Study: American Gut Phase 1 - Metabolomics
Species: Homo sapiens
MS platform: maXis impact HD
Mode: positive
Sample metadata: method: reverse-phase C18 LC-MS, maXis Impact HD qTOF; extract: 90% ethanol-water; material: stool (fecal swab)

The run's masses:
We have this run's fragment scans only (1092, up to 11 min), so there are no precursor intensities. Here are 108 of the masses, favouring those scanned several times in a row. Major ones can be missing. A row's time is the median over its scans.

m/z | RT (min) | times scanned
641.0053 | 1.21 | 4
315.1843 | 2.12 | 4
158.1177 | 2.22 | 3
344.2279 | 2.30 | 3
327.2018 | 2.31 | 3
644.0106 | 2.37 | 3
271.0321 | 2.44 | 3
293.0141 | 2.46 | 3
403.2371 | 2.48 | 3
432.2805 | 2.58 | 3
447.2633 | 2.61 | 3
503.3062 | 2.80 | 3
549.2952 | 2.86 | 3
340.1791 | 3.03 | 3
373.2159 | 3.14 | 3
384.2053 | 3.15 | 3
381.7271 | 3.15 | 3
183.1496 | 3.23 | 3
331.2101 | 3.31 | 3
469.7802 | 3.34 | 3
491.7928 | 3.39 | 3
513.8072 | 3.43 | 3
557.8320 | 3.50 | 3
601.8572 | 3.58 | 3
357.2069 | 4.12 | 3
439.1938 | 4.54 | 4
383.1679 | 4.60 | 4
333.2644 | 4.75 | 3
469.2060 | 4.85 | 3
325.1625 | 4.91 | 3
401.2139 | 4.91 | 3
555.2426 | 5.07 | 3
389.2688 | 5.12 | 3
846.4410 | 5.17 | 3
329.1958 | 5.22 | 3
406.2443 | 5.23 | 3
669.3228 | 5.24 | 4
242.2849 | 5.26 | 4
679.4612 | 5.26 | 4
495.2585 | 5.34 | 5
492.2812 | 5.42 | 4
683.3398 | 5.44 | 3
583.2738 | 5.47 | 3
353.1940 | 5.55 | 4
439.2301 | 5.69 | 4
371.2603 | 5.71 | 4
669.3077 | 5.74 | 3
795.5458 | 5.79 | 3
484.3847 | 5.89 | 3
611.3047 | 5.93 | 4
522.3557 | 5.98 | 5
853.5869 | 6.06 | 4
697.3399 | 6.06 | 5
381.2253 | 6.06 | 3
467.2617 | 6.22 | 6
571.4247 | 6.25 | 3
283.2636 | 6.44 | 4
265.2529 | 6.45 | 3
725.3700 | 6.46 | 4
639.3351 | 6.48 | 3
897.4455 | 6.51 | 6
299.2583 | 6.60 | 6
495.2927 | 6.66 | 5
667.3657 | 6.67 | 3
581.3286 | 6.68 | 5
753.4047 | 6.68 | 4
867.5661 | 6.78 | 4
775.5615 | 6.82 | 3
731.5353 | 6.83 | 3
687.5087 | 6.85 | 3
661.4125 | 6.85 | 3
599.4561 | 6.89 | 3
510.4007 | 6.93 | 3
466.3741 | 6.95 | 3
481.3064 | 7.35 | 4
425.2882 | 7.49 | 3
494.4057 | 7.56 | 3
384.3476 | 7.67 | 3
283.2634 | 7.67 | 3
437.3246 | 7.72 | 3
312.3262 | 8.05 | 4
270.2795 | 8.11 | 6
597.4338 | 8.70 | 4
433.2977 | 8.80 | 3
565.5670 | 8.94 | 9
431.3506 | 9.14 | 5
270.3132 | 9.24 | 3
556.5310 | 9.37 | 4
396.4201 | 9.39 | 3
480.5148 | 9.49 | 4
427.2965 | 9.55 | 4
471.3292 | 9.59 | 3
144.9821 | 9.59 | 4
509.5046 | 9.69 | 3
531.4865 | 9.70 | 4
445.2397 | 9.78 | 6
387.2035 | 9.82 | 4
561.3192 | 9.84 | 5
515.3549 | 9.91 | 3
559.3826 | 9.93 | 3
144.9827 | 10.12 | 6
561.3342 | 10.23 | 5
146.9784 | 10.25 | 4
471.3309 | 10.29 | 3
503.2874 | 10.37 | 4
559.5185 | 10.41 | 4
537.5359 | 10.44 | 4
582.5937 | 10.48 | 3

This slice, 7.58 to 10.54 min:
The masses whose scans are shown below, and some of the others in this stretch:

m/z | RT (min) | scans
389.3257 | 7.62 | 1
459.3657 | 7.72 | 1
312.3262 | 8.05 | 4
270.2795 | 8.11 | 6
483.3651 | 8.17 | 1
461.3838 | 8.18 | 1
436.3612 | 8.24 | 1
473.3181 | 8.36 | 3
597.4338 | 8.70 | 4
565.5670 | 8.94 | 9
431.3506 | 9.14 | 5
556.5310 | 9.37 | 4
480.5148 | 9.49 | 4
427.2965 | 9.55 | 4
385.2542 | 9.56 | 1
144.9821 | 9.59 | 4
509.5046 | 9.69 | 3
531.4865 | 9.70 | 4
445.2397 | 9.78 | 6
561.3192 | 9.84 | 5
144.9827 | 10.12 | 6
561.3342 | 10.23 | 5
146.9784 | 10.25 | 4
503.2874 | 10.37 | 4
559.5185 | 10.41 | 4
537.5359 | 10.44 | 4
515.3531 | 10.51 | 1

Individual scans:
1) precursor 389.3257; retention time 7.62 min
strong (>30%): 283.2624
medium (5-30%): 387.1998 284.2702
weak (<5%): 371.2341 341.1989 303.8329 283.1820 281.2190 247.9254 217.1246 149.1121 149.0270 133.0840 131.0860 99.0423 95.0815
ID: Likely 2-[2-(2-hydroxyethoxy)ethoxy]ethyl hexadecanoate, CCCCCCCCCCCCCCCC(=O)OCCOCCOCCO or a close isomer (C22H44O5, [M+H]+).
Peak assignments:
  283.2624 C18H35O2+

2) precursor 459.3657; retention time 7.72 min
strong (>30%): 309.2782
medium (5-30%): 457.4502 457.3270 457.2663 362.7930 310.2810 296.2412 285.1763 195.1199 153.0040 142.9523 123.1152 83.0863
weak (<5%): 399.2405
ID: Ion C26H51O6+, likely [M+H]+ of C26H50O6; structure open. This scan alone may not settle the call.
Peak assignments:
  309.2782 C20H37O2+
  83.0863 C6H11+

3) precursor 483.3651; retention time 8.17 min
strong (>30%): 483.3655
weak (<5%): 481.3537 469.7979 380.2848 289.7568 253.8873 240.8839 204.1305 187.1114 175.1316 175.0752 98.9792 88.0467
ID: Composition C26H52NaO6+; not identified further. This ion alone may not settle the call.

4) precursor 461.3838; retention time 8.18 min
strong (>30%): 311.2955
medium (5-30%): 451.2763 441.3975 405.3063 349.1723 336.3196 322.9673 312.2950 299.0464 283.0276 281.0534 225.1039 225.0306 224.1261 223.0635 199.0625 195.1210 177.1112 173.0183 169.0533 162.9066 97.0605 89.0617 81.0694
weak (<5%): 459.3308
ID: Ion C26H53O6+, likely [M+H]+ of C26H52O6; structure open.
Candidates for C26H52O6 [M+H]+, with the chance of each:
  2-[2-[2-(2-hydroxyethoxy)ethoxy]ethoxy]ethyl octadecanoate, CCCCCCCCCCCCCCCCCC(=O)OCCOCCOCCOCCO, p=0.38
  other, p=0.62
Peak assignments:
  311.2955 C20H39O2+
  81.0694 C6H9+

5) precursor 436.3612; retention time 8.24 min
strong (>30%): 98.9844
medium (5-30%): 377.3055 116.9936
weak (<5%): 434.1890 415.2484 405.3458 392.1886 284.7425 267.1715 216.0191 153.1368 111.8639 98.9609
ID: Ion formula probably C24H52O4P+. What was isolated is the M+1 isotope of that ion.

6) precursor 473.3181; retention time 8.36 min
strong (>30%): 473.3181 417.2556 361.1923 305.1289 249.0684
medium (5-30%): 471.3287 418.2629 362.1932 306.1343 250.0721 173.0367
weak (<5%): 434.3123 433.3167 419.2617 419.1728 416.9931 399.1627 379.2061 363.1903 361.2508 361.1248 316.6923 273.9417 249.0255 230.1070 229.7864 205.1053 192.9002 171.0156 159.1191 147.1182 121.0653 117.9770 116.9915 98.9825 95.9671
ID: Ion C29H46O3P+, likely [M+H]+ of C29H45O3P; structure open.
Candidates for C29H45O3P [M+H]+, with the chance of each:
  CC(C)(C)c1ccc(OP(C)(=O)Oc2ccc(C(C)(C)C)cc2C(C)(C)C)c(C(C)(C)C)c1, p=0.25
  bis(2,4-ditert-butylphenyl) methyl phosphite, COP(Oc1ccc(C(C)(C)C)cc1C(C)(C)C)Oc1ccc(C(C)(C)C)cc1C(C)(C)C, p=0.14
  Cc1cc(C(C)(C)C)c(OP(O)Oc2ccc(C(C)(C)C)cc2C(C)(C)C)c(C(C)(C)C)c1, p=0.11
  other, p=0.50
Peak assignments:
  473.3181 precursor
  418.2629 C25H39O3P+•
  417.2556 C25H38O3P+ loss of C4H8
  361.1923 C21H30O3P+
  305.1289 C17H22O3P+
  173.0367 C7H10O3P+

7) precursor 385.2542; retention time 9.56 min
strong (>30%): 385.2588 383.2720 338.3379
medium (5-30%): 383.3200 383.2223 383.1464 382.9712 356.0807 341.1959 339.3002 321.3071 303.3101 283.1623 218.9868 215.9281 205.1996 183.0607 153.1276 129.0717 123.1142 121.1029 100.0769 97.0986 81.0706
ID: By mass alone: 153.1276 C10H17O+, 81.0706 C6H9+.

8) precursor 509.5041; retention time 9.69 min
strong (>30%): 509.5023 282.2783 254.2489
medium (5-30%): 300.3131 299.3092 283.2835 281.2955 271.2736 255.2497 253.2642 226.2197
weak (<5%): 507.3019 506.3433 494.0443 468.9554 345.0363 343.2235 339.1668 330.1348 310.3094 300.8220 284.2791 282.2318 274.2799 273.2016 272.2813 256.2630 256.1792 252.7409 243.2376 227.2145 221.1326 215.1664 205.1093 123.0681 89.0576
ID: Ion C32H65N2O2+, likely [M+H]+ of C32H64N2O2; structure open.
Candidates for C32H64N2O2 [M+H]+, with the chance of each:
  N-[2-(tetradecanoylamino)ethyl]hexadecanamide, CCCCCCCCCCCCCCCC(=O)NCCNC(=O)CCCCCCCCCCCCC, p=0.50
  other, p=0.50
Peak assignments:
  509.5023 precursor
  282.2783 C18H36NO+
  281.2955 C18H37N2+
  271.2736 C16H35N2O+
  254.2489 C16H32NO+
  253.2642 C16H33N2+

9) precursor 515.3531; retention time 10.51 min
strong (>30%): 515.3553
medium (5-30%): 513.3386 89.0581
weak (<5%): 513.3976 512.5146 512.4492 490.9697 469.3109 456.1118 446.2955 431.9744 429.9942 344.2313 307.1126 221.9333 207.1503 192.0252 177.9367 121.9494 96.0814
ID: Mass differences fit C2H6O to 469.3109. By mass alone: 96.0814 C6H10N+.

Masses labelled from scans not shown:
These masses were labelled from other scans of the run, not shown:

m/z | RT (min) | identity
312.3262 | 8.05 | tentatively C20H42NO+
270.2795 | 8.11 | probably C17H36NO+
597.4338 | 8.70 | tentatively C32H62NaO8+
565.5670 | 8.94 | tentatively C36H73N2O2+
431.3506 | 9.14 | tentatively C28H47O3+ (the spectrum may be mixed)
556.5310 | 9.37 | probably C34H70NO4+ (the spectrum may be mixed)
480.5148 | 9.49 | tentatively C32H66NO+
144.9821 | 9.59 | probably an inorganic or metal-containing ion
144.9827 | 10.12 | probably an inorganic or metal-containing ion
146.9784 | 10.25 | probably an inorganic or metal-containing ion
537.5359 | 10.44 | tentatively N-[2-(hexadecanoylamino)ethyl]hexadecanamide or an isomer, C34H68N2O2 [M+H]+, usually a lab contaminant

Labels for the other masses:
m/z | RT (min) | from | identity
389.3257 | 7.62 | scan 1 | likely 2-[2-(2-hydroxyethoxy)ethoxy]ethyl hexadecanoate or an isomer, C22H44O5 [M+H]+, usually a lab contaminant
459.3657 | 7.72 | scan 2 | probably C26H50O6 [M+H]+
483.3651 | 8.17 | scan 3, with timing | probably [M+Na]+ of the molecule that gives 461.3838 (C26H52O6)
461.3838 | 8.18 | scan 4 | probably C26H52O6 [M+H]+
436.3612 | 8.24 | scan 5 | perhaps an isotope peak of C24H52O4P+
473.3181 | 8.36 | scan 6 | probably C29H45O3P [M+H]+
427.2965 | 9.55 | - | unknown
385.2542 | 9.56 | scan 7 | unknown
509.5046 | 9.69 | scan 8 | probably C32H64N2O2 [M+H]+
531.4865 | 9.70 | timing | probably [M+Na]+ of the molecule that gives 509.5046 (C32H64N2O2)
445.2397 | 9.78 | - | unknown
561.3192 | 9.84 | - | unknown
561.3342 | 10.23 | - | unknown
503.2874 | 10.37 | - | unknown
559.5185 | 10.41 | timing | probably [M+Na]+ of the molecule that gives 537.5359 (tentatively N-[2-(hexadecanoylamino)ethyl]hexadecanamide or an isomer), usually a lab contaminant
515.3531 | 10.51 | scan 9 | unknown

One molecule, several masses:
- At 8.18 min, 2 masses probably come from one molecule, C26H52O6: 461.3838 [M+H]+ and 483.3651 [M+Na]+.
- At 9.69 min, 2 masses probably come from one molecule, C32H64N2O2: 509.5046 [M+H]+ and 531.4865 [M+Na]+.
- At 10.44 min, 2 masses probably come from one molecule, tentatively N-[2-(hexadecanoylamino)ethyl]hexadecanamide or an isomer (C34H68N2O2), usually a lab contaminant: 537.5359 [M+H]+ and 559.5185 [M+Na]+.